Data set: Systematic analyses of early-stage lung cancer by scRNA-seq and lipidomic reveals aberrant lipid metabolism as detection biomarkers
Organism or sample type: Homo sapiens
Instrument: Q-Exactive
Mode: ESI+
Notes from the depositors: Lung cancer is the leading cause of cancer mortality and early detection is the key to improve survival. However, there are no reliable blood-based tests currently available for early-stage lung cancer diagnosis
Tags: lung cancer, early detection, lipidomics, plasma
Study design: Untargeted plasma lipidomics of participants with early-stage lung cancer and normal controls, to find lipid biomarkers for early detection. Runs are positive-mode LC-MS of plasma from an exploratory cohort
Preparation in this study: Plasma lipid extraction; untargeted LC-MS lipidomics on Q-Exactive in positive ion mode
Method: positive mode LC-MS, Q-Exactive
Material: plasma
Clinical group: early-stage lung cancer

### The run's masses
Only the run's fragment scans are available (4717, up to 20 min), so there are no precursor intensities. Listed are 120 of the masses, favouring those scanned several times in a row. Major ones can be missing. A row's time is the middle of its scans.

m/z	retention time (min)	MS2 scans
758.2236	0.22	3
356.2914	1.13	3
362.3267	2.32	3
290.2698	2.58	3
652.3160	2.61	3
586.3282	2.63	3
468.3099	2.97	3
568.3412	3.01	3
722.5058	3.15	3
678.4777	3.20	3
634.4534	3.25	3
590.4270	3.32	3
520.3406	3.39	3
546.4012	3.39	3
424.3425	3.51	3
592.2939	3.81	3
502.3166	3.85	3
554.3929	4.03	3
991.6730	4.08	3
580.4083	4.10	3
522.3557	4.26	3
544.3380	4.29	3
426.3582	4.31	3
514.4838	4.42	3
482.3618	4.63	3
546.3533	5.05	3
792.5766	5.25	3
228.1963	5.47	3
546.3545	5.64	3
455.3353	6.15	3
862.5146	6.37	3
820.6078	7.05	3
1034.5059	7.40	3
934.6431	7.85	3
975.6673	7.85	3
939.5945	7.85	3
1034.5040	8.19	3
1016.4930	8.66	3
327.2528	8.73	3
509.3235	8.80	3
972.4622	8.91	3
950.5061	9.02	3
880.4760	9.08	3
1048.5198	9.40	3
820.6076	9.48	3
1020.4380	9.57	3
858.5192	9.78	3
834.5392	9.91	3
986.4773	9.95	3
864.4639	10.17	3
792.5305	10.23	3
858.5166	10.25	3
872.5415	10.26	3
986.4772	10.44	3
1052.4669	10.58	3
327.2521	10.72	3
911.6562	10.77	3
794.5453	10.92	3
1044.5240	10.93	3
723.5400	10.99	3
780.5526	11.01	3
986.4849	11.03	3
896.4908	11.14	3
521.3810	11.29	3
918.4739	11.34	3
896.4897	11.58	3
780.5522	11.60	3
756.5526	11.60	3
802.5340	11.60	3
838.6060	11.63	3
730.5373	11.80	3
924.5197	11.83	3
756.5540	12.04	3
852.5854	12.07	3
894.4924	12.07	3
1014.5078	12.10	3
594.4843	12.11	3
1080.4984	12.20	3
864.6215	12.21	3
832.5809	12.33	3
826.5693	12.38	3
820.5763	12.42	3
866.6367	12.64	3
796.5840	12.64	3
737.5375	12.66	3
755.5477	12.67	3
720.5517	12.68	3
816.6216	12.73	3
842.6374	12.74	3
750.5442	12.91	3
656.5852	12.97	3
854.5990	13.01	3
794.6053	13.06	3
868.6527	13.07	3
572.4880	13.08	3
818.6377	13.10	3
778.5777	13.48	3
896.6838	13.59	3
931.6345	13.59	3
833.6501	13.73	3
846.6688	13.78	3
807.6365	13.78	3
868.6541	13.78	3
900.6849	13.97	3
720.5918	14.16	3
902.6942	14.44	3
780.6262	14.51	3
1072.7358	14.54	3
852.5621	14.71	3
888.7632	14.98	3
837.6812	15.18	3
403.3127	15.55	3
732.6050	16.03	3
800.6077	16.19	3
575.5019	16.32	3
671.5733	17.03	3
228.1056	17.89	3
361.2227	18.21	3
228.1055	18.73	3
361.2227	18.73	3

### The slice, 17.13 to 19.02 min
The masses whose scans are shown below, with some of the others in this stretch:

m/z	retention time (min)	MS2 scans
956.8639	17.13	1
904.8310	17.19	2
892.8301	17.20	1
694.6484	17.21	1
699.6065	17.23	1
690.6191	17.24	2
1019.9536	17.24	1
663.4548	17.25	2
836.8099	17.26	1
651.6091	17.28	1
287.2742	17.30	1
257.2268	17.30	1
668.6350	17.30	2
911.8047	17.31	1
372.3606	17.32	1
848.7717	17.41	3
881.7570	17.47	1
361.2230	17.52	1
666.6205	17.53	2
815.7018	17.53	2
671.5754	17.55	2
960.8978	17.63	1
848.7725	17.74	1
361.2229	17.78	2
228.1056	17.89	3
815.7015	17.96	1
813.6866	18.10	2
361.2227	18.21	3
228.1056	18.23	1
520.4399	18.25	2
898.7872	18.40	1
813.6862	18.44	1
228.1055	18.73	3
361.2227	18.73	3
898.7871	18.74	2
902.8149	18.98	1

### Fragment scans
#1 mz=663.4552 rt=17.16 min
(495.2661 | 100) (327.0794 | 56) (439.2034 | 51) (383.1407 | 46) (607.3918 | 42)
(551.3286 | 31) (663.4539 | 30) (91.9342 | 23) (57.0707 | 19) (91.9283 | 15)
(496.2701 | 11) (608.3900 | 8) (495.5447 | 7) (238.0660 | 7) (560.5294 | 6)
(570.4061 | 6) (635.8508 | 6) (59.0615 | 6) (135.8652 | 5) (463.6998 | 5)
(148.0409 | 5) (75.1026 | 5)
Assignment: [M+H]+ of C42H63O4P; probably Tris(2,4-di-tert-butylphenyl)phosphate, CC(C)(C)c1ccc(OP(=O)(Oc2ccc(C(C)(C)C)cc2C(C)(C)C)Oc2ccc(C(C)(C)C)cc2C(C)(C)C)c(C(C)(C)C)c1 or a near isomer. Estimated probability 0.77. Class: Organic phosphoric acids and derivatives.
Structure candidates for C42H63O4P [M+H]+, most likely first:
Tris(2,4-di-tert-butylphenyl)phosphate, CC(C)(C)c1ccc(OP(=O)(Oc2ccc(C(C)(C)C)cc2C(C)(C)C)Oc2ccc(C(C)(C)C)cc2C(C)(C)C)c(C(C)(C)C)c1 (30%)
tris(3,5-ditert-butylphenyl) phosphate, CC(C)(C)c1cc(OP(=O)(Oc2cc(C(C)(C)C)cc(C(C)(C)C)c2)Oc2cc(C(C)(C)C)cc(C(C)(C)C)c2)cc(C(C)(C)C)c1 (5%)
tris[2-(2,4,4-trimethylpentan-2-yl)phenyl] phosphate, CC(C)(C)CC(C)(C)c1ccccc1OP(=O)(Oc1ccccc1C(C)(C)CC(C)(C)C)Oc1ccccc1C(C)(C)CC(C)(C)C (5%)
none of these (60%)
Fragment ions:
57.0707: C4H9+
327.0794: C18H16O4P+
383.1407: C22H24O4P+
439.2034: C26H32O4P+
495.2661: C30H40O4P+
551.3286: C34H48O4P+
607.3918: C38H56O4P+ (C4H8 lost)
663.4539: C42H64O4P+ precursor

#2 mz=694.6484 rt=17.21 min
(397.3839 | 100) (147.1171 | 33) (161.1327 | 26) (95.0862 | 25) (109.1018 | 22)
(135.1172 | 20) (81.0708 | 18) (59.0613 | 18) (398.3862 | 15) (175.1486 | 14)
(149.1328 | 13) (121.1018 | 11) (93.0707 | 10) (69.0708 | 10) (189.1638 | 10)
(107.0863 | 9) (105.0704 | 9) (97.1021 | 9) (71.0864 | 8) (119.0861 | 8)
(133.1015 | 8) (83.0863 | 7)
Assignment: [M+NH4]+ of C47H80O2; probably SE 29:1/18:2, CCCCCC=CCC=CCCCCCCCC(=O)OC1CCC2(C)C(=CCC3C2CCC2(C)C(C(C)CCC(CC)C(C)C)CCC32)C1 or a near isomer. Estimated probability 0.81. Class: Steroids and steroid derivatives.
Structure candidates for C47H80O2 [M+NH4]+, most likely first:
SE 29:1/18:2, CCCCCC=CCC=CCCCCCCCC(=O)OC1CCC2(C)C(=CCC3C2CCC2(C)C(C(C)CCC(CC)C(C)C)CCC32)C1 (39%)
CCCCCCCCCC=CC=CCCCCCC(=O)OC1CCC2(C)C(=CCC3C2CCC2(C)C(C(C)CCC(C)C(C)C)CCC32)C1 (4%)
CCCCCC1CC1CC1CC1CCCCCCCC(=O)OC1CCC2(C)C(=CCC3C2CCC2(C)C(C(C)CCCC(C)C)CCC32)C1 (3%)
none of these (54%)
Fragment ions:
69.0708: C5H9+
71.0864: C5H11+
81.0708: C6H9+
83.0863: C6H11+
93.0707: C7H9+
95.0862: C7H11+
97.1021: C7H13+
105.0704: C8H9+
107.0863: C8H11+
109.1018: C8H13+
119.0861: C9H11+
121.1018: C9H13+
133.1015: C10H13+
135.1172: C10H15+
147.1171: C11H15+
149.1328: C11H17+
161.1327: C12H17+
175.1486: C13H19+
189.1638: C14H21+
397.3839: C29H49+

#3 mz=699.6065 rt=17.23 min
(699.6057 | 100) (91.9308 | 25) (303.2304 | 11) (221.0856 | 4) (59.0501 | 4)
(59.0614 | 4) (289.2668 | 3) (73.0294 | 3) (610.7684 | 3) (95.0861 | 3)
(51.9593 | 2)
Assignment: Appears at about the same time as scan 2, and together they fit one molecule, C47H80O2, as [M+NH4]+ there and [M+Na]+ here. That would make the ion C47H80NaO2+.

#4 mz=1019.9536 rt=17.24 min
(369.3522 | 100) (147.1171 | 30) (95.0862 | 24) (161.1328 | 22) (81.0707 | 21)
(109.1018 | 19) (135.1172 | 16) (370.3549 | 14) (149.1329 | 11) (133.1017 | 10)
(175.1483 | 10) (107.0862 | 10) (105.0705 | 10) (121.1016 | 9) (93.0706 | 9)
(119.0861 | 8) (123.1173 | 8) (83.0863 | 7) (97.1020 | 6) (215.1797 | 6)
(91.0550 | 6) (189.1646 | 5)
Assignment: Small ions: 161.1328 C12H17+, 149.1329 C11H17+, 147.1171 C11H15+, 135.1172 C10H15+, 133.1017 C10H13+, 123.1173 C9H15+, 121.1016 C9H13+, 119.0861 C9H11+, 109.1018 C8H13+, 107.0862 C8H11+, 105.0705 C8H9+, 97.1020 C7H13+, 95.0862 C7H11+, 93.0706 C7H9+, 91.0550 C7H7+, 83.0863 C6H11+, 81.0707 C6H9+.

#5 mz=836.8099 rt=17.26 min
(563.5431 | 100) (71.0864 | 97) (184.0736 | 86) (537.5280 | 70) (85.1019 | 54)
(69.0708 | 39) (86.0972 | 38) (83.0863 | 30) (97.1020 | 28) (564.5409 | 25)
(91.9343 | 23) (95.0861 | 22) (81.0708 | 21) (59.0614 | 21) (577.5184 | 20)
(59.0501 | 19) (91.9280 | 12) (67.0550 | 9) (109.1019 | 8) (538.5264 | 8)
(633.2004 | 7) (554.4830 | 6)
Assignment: Small ions: 109.1019 C8H13+, 97.1020 C7H13+, 95.0861 C7H11+, 86.0972 C5H12N+, 85.1019 C6H13+, 83.0863 C6H11+, 81.0708 C6H9+, 71.0864 C5H11+, 69.0708 C5H9+, 67.0550 C5H7+, 59.0614 C2H7N2+, 59.0501 C3H7O+.

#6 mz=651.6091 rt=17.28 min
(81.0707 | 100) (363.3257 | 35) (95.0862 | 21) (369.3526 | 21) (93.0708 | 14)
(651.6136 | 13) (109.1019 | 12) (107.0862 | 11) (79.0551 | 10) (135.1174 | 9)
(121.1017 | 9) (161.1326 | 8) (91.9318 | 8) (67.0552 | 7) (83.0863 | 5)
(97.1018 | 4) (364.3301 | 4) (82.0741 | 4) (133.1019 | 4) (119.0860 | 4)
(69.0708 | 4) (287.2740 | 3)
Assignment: A weak lead: CE 18:1, C45H78O2, [M+H]+. Estimated probability 0.58.
Fragment ions:
67.0552: C5H7+
79.0551: C6H7+
81.0707: C6H9+
83.0863: C6H11+
93.0708: C7H9+
95.0862: C7H11+
97.1018: C7H13+
107.0862: C8H11+
109.1019: C8H13+
121.1017: C9H13+
135.1174: C10H15+
161.1326: C12H17+
363.3257: C24H43O2+
369.3526: C27H45+
651.6136: C45H79O2+ precursor

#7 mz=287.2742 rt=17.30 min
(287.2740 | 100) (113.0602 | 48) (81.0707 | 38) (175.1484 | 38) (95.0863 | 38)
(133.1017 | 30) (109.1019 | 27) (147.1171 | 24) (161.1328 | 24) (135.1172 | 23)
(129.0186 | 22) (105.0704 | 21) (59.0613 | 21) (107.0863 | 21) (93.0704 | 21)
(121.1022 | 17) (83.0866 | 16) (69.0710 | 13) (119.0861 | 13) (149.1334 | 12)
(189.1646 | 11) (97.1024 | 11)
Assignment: Composition C21H35+; not identified further. Estimated probability 0.99.
Fragment ions:
69.0710: C5H9+
81.0707: C6H9+
83.0866: C6H11+
93.0704: C7H9+
95.0863: C7H11+
97.1024: C7H13+
105.0704: C8H9+
107.0863: C8H11+
109.1019: C8H13+
119.0861: C9H11+
121.1022: C9H13+
133.1017: C10H13+
135.1172: C10H15+
147.1171: C11H15+
149.1334: C11H17+
161.1328: C12H17+
175.1484: C13H19+
189.1646: C14H21+ (C7H14 lost)
287.2740: C21H35+ precursor

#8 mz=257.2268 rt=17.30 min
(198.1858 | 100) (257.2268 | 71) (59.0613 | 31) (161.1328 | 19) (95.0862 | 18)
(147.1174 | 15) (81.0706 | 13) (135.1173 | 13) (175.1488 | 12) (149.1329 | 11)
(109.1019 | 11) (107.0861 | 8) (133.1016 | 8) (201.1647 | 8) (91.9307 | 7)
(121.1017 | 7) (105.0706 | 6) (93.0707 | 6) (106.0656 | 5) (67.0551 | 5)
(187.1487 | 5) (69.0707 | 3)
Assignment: Composition C19H29+; not identified further.

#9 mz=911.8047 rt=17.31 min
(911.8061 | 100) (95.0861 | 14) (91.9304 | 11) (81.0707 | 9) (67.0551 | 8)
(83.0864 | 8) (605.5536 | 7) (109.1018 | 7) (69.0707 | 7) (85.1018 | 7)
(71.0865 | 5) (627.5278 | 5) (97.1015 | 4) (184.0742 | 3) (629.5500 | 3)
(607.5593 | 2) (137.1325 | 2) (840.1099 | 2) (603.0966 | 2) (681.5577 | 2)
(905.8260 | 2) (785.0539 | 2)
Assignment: Small ions: 137.1325 C10H17+, 109.1018 C8H13+, 97.1015 C7H13+, 95.0861 C7H11+, 85.1018 C6H13+, 83.0864 C6H11+, 81.0707 C6H9+, 71.0865 C5H11+, 69.0707 C5H9+, 67.0551 C5H7+.

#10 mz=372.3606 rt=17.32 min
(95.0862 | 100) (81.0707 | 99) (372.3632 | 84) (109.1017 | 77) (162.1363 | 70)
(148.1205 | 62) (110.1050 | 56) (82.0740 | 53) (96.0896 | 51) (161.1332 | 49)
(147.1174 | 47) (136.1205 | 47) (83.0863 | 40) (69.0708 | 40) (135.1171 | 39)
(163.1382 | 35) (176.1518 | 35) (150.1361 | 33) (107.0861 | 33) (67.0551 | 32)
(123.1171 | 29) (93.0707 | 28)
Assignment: Small ions: 161.1332 C12H17+, 147.1174 C11H15+, 135.1171 C10H15+, 123.1171 C9H15+, 109.1017 C8H13+, 107.0861 C8H11+, 95.0862 C7H11+, 93.0707 C7H9+, 83.0863 C6H11+, 81.0707 C6H9+, 69.0708 C5H9+, 67.0551 C5H7+.

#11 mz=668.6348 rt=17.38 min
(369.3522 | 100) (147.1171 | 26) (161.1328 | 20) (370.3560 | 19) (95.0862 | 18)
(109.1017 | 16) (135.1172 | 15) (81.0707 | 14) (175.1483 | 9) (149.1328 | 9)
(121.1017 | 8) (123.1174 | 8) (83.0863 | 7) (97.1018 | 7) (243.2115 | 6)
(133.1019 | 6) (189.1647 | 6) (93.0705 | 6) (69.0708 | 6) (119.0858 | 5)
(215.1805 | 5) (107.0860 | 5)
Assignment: Appears at about the same time as scan 6, and together they fit one molecule, C45H78O2, as [M+H]+ there and [M+NH4]+ here. Level 3: CE 18:1 | C45H78O2 | [M+NH4]+. Double-bond position and branching are not determined.
Fragment ions:
69.0708: C5H9+
81.0707: C6H9+
83.0863: C6H11+
93.0705: C7H9+
95.0862: C7H11+
97.1018: C7H13+
107.0860: C8H11+
109.1017: C8H13+
119.0858: C9H11+
121.1017: C9H13+
123.1174: C9H15+
133.1019: C10H13+
135.1172: C10H15+
147.1171: C11H15+
149.1328: C11H17+
161.1328: C12H17+
175.1483: C13H19+
189.1647: C14H21+
215.1805: C16H23+
243.2115: C18H27+
369.3522: C27H45+

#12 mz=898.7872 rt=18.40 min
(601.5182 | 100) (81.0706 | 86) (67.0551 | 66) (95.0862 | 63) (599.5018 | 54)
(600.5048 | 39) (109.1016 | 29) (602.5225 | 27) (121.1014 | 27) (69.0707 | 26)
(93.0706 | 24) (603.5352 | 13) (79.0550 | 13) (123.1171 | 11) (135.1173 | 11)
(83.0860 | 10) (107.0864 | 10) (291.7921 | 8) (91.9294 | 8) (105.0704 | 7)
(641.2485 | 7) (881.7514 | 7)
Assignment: Composition C57H104NO6+; not identified further. Estimated probability 1.00. Class: Glycerolipids.
Fragment ions:
67.0551: C5H7+
69.0707: C5H9+
79.0550: C6H7+
81.0706: C6H9+
83.0860: C6H11+
93.0706: C7H9+
95.0862: C7H11+
105.0704: C8H9+
107.0864: C8H11+
109.1016: C8H13+
121.1014: C9H13+
123.1171: C9H15+
135.1173: C10H15+
600.5048: C38H66NO4+
603.5352: C39H71O4+

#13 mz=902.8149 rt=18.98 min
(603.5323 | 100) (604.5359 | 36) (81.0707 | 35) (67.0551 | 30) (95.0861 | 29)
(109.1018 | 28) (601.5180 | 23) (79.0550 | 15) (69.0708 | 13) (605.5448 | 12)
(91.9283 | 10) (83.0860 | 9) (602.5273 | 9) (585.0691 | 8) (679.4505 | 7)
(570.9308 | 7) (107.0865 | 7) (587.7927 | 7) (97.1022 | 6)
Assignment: Composition C57H108NO6+; not identified further. Estimated probability 1.00. Class: Glycerolipids.
Fragment ions:
67.0551: C5H7+
69.0708: C5H9+
79.0550: C6H7+
81.0707: C6H9+
83.0860: C6H11+
95.0861: C7H11+
97.1022: C7H13+
107.0865: C8H11+
109.1018: C8H13+
605.5448: C38H71NO4+•

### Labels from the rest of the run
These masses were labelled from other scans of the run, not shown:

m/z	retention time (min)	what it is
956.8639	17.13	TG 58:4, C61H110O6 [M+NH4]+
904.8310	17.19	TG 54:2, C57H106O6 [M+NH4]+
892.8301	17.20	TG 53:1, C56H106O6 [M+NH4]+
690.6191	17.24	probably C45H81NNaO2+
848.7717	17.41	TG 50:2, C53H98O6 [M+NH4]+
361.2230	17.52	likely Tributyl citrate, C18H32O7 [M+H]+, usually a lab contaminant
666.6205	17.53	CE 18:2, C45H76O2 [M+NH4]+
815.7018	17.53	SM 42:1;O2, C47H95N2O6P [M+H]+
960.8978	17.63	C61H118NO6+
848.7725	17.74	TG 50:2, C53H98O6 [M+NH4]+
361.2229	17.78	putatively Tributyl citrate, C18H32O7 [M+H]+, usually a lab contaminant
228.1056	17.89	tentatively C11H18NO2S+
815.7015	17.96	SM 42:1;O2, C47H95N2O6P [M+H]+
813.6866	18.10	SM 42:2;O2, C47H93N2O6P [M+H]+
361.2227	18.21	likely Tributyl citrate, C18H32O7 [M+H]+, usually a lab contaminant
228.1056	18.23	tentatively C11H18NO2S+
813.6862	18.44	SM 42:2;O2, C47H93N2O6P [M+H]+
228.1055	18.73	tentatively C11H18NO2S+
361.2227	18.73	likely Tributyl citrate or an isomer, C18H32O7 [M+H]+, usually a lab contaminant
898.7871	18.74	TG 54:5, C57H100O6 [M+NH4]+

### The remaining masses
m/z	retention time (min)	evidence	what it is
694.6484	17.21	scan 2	likely SE 29:1/18:2 or an isomer, C47H80O2 [M+NH4]+
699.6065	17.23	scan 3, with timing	probably [M+Na]+ of the molecule that gives 694.6484 (likely SE 29:1/18:2 or an isomer)
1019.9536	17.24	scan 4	unknown
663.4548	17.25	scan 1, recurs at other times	likely Tris(2,4-di-tert-butylphenyl)phosphate or an isomer, C42H63O4P [M+H]+, usually a lab contaminant (perhaps background, or a peak's tail)
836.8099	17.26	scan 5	unknown
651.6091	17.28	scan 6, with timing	probably [M+H]+ of the molecule that gives 668.6350 (CE 18:1)
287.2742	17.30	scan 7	C21H35+
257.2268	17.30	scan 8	probably C19H29+
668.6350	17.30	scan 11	CE 18:1, C45H78O2 [M+NH4]+
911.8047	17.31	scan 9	unknown
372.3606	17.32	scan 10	unknown
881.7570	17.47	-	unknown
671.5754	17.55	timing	probably [M+Na]+ of the molecule that gives 666.6205 (CE 18:2)
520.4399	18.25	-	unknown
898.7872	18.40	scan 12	C57H104NO6+
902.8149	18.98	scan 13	C57H108NO6+

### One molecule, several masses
- At 17.21 min, 2 masses probably come from one molecule, likely SE 29:1/18:2 or an isomer (C47H80O2): 694.6484 [M+NH4]+ and 699.6065 [M+Na]+.
- At 17.30 min, 2 masses probably come from one molecule, CE 18:1 (C45H78O2): 668.6350 [M+NH4]+ and 651.6091 [M+H]+.
- At 17.53 min, 2 masses probably come from one molecule, CE 18:2 (C45H76O2): 666.6205 [M+NH4]+ and 671.5754 [M+Na]+.